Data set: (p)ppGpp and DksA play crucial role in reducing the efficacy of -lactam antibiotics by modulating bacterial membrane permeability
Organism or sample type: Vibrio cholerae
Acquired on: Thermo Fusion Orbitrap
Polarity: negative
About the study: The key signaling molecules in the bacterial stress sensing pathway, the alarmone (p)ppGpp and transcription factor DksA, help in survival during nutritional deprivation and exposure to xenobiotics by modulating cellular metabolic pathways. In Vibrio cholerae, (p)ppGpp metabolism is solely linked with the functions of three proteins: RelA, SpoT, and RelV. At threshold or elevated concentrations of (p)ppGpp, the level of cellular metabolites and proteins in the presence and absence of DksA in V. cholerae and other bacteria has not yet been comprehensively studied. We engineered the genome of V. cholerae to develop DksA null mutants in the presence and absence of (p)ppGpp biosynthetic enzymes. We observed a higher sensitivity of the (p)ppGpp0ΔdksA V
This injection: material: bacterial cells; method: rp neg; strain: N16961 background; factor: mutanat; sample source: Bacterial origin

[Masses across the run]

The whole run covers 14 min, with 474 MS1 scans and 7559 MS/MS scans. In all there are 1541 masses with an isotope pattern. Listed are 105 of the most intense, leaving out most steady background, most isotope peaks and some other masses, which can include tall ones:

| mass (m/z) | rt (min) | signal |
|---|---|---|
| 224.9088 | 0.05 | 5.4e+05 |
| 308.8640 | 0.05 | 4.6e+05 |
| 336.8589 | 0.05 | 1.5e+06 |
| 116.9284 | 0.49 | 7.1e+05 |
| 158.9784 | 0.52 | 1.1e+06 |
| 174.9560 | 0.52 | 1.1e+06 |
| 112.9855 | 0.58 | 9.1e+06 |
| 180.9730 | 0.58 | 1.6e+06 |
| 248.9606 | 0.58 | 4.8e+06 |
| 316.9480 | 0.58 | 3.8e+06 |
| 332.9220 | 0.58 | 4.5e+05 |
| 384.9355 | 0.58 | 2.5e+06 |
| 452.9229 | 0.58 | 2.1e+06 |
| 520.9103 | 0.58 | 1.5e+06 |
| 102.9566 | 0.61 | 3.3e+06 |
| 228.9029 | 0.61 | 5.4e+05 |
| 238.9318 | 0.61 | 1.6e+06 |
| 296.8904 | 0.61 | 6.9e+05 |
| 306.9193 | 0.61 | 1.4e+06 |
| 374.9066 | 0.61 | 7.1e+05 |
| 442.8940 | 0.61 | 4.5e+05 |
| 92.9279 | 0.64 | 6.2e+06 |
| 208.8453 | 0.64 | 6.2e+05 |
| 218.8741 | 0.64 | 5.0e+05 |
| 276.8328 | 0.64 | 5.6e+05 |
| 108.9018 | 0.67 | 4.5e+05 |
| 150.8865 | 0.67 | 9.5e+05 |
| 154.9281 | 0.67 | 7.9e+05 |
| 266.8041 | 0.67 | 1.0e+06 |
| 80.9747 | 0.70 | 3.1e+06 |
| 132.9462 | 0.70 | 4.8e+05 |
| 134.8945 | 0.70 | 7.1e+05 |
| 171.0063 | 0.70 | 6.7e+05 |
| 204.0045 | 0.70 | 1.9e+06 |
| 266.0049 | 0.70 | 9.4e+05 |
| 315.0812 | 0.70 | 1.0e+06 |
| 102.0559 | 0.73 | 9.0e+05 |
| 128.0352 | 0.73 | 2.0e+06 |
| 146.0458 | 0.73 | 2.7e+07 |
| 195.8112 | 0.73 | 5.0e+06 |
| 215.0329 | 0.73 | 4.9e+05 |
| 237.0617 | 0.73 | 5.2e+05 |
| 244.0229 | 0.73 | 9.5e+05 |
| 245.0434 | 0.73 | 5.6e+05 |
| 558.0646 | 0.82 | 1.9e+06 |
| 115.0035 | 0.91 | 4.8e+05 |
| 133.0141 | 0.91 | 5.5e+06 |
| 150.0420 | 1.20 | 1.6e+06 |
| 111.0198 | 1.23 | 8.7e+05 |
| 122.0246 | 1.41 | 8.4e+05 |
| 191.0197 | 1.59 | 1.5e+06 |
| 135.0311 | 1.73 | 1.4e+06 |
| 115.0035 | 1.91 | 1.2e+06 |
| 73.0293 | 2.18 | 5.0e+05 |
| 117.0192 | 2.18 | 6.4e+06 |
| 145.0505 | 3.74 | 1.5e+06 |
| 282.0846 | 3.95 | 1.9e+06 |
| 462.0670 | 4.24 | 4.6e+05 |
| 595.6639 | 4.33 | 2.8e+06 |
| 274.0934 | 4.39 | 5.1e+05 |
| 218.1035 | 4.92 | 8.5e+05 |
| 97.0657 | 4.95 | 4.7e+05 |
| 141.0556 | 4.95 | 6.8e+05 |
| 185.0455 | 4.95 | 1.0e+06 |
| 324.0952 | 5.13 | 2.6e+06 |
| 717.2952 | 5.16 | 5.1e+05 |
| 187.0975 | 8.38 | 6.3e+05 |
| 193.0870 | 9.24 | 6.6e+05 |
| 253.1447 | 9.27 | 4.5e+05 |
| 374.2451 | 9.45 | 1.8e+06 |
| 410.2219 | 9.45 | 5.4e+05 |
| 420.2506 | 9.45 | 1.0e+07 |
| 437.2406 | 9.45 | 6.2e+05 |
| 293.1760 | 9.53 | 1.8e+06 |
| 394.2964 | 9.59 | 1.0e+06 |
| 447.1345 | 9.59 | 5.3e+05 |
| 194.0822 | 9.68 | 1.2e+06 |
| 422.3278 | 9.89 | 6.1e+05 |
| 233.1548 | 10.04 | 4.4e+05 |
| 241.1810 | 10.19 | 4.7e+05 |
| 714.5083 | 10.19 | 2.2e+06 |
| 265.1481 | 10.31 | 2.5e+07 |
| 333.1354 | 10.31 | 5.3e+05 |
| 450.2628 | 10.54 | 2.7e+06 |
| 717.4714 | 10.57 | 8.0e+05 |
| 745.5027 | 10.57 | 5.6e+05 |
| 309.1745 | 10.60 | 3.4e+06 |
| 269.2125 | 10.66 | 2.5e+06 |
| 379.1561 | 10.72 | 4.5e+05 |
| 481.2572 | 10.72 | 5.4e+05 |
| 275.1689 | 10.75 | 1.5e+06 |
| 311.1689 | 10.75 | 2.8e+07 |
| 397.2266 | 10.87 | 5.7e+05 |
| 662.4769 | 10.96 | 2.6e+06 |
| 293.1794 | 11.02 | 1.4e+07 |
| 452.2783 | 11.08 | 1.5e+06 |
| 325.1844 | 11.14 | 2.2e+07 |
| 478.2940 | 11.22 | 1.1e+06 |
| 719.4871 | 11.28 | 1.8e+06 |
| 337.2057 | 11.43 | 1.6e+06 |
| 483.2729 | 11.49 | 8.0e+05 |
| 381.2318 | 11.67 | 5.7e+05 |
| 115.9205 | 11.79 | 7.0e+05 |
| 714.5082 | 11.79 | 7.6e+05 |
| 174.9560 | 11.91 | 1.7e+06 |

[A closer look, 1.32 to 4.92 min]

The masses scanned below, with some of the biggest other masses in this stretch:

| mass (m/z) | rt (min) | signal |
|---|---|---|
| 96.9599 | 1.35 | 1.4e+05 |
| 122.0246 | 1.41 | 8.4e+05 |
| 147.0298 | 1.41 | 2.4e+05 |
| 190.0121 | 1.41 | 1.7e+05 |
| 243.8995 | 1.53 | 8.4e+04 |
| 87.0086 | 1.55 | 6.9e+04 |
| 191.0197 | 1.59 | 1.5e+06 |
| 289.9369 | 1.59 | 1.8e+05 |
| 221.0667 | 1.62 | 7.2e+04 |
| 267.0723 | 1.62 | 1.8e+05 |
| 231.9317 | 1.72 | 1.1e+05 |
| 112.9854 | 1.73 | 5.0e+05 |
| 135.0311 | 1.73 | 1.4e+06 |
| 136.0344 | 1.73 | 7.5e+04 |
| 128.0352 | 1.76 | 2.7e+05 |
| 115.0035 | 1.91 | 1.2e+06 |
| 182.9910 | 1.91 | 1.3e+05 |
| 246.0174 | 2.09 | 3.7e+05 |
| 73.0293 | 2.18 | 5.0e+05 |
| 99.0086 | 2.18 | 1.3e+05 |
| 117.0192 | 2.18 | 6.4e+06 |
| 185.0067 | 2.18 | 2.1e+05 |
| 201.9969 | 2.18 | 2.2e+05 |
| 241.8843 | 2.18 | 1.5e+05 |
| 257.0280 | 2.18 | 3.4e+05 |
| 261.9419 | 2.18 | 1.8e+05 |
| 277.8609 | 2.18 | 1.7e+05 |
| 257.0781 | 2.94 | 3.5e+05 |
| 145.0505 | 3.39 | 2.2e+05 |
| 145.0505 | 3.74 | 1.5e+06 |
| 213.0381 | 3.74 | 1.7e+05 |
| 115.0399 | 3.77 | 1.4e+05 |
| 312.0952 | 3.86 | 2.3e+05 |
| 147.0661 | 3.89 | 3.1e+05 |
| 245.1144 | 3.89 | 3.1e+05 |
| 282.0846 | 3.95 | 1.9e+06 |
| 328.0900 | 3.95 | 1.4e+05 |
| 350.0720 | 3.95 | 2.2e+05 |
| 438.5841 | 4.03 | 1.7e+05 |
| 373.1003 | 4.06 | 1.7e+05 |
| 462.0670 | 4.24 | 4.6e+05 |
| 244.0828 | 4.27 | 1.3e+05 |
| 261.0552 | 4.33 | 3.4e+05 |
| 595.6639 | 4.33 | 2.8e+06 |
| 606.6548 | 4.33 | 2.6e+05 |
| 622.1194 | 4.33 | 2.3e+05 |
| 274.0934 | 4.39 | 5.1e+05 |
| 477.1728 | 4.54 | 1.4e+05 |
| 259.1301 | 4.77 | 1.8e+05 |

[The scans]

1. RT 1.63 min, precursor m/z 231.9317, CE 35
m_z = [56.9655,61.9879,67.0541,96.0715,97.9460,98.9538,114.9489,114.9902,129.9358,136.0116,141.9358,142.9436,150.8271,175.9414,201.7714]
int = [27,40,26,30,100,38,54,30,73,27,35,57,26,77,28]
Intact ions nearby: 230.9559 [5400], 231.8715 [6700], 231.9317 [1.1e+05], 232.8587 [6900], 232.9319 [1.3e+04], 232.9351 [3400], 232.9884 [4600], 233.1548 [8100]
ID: Reads as inorganic or metal-containing ion.

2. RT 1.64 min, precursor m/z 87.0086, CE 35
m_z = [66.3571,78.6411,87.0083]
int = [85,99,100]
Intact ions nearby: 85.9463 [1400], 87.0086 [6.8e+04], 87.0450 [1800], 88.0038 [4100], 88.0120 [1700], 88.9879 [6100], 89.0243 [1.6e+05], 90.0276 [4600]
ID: Best ion formula, uncertain: C3H3O3-. Another ion of the same compound would help confirm this. Much of the strong signal is not assigned to this ion.

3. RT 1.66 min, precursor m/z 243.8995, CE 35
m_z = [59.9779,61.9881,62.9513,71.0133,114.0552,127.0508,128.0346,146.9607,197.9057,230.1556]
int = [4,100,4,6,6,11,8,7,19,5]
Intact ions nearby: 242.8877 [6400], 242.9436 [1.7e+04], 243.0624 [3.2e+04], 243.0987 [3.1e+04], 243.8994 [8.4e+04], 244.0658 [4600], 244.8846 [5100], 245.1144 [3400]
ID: Reads as inorganic or metal-containing ion. This scan alone may not settle the call.

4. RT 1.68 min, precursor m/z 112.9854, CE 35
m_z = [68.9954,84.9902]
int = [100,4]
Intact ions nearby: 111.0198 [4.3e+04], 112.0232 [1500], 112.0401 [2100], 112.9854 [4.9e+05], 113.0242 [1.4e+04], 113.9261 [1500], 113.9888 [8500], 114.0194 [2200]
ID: [M-H]- of C2HF3O2; best candidate, uncertain: Trifluoroacetic acid, O=C(O)C(F)(F)F.
Peak assignments:
84.9902 CF3O- (CO lost)
68.9954 CF3- (CO2 lost)
Ranked candidates for C2HF3O2 [M-H]-:
Trifluoroacetic acid, O=C(O)C(F)(F)F, p=65%
not listed, p=35%

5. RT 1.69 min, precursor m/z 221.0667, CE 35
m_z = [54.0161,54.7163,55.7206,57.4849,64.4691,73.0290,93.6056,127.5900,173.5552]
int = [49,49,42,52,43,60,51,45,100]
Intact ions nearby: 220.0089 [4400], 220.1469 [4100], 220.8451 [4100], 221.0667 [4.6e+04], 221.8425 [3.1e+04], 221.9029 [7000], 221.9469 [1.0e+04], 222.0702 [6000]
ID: Best ion formula, uncertain: C8H13O7-. This scan alone may not settle the call. Much of the strong signal is not assigned to this ion.

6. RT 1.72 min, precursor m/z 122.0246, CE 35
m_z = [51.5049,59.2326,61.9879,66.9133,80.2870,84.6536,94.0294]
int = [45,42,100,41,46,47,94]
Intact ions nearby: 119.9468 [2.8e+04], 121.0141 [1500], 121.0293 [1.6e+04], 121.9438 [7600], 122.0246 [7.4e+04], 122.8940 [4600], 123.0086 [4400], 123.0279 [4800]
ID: Best ion formula, uncertain: C6H4NO2-. This scan alone may not settle the call. Much of the strong signal is not assigned to this ion.

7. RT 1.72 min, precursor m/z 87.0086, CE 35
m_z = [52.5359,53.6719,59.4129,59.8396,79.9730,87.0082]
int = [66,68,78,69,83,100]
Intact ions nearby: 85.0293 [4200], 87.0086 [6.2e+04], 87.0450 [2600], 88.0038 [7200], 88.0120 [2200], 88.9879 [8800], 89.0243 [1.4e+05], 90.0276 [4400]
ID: Ion formula C3H3O3-; adduct and structure open. Possibly formed in the source. Much of the strong signal is not assigned to this ion.

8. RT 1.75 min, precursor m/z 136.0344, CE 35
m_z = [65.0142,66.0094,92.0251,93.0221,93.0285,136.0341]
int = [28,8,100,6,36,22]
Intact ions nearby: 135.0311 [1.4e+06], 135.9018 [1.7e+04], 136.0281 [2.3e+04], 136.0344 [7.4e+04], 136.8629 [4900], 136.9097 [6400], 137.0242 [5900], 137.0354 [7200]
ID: Likely formula C5H4N4O ([M-H]-, ion C5H3N4O-). What was isolated is the M+1 isotope of that ion.

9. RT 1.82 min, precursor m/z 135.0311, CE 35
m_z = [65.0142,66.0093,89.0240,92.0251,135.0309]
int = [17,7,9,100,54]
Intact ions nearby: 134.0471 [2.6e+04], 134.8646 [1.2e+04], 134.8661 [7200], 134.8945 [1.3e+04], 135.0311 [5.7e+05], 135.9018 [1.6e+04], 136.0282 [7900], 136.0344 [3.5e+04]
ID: Ion formula C5H3N4O-; adduct and structure open.
Peak assignments:
135.0309 precursor
92.0251 C4H2N3- (HNCO lost)
65.0142 C3HN2- (C2H2N2O lost)

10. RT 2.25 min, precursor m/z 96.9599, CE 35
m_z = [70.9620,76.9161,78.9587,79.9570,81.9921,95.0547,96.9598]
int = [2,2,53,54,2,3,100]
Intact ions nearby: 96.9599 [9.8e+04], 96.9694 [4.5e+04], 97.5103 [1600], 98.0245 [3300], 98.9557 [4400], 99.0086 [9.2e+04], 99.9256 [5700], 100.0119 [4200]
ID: Reads as inorganic or metal-containing ion. This scan alone may not settle the call.

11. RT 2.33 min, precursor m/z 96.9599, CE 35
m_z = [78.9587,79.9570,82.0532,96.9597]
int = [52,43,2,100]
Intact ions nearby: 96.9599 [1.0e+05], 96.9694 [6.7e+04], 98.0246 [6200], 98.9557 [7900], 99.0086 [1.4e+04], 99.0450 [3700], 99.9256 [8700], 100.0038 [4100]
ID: Reads as inorganic or metal-containing ion. This scan alone may not settle the call.

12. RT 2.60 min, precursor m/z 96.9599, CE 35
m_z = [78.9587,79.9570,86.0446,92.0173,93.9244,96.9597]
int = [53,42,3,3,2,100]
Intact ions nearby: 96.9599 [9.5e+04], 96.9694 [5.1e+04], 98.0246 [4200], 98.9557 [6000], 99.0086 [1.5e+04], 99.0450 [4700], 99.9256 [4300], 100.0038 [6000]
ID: Reads as inorganic or metal-containing ion. This scan alone may not settle the call.

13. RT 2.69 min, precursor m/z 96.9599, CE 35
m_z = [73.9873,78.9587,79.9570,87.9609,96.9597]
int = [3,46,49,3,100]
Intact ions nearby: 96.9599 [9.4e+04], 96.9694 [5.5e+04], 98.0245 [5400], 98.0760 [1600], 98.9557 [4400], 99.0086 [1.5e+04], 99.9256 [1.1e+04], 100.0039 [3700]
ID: Reads as inorganic or metal-containing ion. This scan alone may not settle the call.

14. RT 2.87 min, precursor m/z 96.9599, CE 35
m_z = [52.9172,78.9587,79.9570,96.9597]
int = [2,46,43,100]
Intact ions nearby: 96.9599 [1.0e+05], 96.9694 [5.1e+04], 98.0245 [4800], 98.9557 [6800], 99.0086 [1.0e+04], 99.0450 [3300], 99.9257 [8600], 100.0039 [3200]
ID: Reads as inorganic or metal-containing ion. This scan alone may not settle the call.

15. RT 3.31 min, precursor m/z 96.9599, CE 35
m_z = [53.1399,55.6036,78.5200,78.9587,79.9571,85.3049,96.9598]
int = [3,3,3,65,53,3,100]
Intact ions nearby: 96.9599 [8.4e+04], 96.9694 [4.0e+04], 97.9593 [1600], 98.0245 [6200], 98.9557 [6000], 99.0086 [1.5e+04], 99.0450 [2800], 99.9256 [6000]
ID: Reads as inorganic or metal-containing ion. This scan alone may not settle the call.

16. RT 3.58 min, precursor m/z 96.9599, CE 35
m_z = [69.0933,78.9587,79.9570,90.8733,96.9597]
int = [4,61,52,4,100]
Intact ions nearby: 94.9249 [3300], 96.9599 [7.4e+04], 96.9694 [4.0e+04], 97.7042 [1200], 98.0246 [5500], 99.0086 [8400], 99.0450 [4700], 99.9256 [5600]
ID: Reads as inorganic or metal-containing ion.

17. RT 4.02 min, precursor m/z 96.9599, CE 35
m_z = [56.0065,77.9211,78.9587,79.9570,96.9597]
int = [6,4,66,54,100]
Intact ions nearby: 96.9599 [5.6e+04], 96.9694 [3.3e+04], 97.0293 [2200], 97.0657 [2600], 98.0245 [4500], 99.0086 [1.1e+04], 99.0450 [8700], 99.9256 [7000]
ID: Reads as inorganic or metal-containing ion. This scan alone may not settle the call.

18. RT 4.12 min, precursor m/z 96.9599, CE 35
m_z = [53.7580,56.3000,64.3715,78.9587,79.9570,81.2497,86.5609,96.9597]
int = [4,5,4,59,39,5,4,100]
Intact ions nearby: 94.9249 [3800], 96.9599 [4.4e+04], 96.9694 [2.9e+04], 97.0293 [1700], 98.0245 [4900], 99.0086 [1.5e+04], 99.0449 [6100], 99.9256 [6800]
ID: Reads as inorganic or metal-containing ion. This scan alone may not settle the call.

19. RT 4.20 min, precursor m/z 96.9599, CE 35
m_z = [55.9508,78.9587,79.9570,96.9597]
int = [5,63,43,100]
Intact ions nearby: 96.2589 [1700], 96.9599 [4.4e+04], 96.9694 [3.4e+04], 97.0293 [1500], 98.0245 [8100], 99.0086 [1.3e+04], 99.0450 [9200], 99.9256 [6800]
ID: Reads as inorganic or metal-containing ion. This scan alone may not settle the call.

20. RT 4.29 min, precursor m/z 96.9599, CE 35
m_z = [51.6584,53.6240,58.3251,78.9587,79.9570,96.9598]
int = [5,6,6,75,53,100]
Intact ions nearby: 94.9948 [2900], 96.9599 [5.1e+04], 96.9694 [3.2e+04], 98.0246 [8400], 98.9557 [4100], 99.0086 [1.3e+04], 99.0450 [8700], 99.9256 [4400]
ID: Reads as inorganic or metal-containing ion. This scan alone may not settle the call.

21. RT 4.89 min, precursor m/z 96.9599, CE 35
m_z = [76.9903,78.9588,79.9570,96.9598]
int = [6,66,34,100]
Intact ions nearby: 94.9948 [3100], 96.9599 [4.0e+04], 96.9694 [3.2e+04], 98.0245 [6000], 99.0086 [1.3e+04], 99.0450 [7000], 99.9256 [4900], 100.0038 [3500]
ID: Reads as inorganic or metal-containing ion. This scan alone may not settle the call.

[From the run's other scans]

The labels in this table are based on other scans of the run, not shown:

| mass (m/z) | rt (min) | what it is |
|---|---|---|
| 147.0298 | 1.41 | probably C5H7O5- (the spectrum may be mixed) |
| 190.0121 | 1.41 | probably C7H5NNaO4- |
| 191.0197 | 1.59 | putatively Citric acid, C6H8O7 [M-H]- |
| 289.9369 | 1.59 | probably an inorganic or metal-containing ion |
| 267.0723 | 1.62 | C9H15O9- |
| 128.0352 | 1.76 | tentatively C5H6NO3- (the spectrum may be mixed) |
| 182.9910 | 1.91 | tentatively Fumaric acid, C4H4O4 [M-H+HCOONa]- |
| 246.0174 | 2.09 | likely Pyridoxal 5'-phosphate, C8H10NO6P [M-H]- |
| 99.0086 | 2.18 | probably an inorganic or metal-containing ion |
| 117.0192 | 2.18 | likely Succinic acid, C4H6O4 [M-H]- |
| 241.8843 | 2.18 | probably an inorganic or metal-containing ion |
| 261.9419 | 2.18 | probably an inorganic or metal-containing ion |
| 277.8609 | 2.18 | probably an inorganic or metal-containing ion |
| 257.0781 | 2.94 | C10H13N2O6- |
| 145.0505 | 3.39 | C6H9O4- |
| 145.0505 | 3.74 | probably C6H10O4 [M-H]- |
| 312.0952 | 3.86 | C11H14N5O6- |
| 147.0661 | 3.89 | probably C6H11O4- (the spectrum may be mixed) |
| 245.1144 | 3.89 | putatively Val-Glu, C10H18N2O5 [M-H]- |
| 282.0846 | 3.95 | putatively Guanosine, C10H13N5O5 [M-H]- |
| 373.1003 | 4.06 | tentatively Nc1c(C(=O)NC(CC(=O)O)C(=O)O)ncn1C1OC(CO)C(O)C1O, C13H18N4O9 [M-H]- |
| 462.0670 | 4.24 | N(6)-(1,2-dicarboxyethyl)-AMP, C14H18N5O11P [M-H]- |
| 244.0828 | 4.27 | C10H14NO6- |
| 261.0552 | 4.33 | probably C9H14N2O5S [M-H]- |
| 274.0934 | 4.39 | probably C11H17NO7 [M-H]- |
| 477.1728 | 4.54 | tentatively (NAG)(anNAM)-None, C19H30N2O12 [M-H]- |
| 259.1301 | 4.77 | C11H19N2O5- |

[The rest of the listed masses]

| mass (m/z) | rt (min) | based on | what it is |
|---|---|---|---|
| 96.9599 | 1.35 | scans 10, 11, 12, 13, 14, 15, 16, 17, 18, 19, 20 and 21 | probably an inorganic or metal-containing ion |
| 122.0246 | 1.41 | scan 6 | tentatively C6H4NO2- (the spectrum may be mixed) |
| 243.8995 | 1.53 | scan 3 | probably an inorganic or metal-containing ion |
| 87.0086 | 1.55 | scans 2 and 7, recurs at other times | tentatively C3H3O3- (the spectrum may be mixed) (perhaps background, or a peak's tail) |
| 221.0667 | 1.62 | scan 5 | tentatively C8H13O7- (the spectrum may be mixed) |
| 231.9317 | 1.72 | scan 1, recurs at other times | probably an inorganic or metal-containing ion (perhaps background, or a peak's tail) |
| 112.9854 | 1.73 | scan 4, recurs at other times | tentatively Trifluoroacetic acid, C2HF3O2 [M-H]-, usually a lab contaminant (perhaps background, or a peak's tail) |
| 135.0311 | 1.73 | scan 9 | C5H3N4O- |
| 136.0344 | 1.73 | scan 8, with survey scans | probably an isotope peak of 135.0311 |
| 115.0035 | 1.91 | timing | probably [M-H]- of the molecule that gives 182.9910 (tentatively Fumaric acid) |
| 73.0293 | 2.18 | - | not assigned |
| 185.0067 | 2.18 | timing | probably [M-H+HCOONa]- of the molecule that gives 117.0192 (likely Succinic acid) |
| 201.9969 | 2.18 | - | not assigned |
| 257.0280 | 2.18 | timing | probably [2M+Na-2H]- of the molecule that gives 117.0192 (likely Succinic acid) |
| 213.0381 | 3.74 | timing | probably [M-H+HCOONa]- of the molecule that gives 145.0505 (C6H10O4) |
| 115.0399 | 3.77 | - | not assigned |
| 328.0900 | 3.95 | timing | probably [M+HCOO]- of the molecule that gives 282.0846 (putatively Guanosine) |
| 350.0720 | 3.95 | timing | probably [M-H+HCOONa]- of the molecule that gives 282.0846 (putatively Guanosine) |
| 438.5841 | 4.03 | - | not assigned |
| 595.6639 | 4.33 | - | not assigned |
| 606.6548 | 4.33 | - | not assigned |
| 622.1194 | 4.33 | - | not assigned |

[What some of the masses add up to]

- At 1.91 min, 2 masses probably come from one molecule, tentatively Fumaric acid (C4H4O4): 182.9910 [M-H+HCOONa]- and 115.0035 [M-H]-.
- At 2.18 min, 3 masses probably come from one molecule, likely Succinic acid (C4H6O4): 117.0192 [M-H]-, 185.0067 [M-H+HCOONa]- and 257.0280 [2M+Na-2H]-.
- At 3.74 min, 2 masses probably come from one molecule, C6H10O4: 145.0505 [M-H]- and 213.0381 [M-H+HCOONa]-.
- At 3.95 min, 3 masses probably come from one molecule, putatively Guanosine (C10H13N5O5): 282.0846 [M-H]-, 328.0900 [M+HCOO]- and 350.0720 [M-H+HCOONa]-.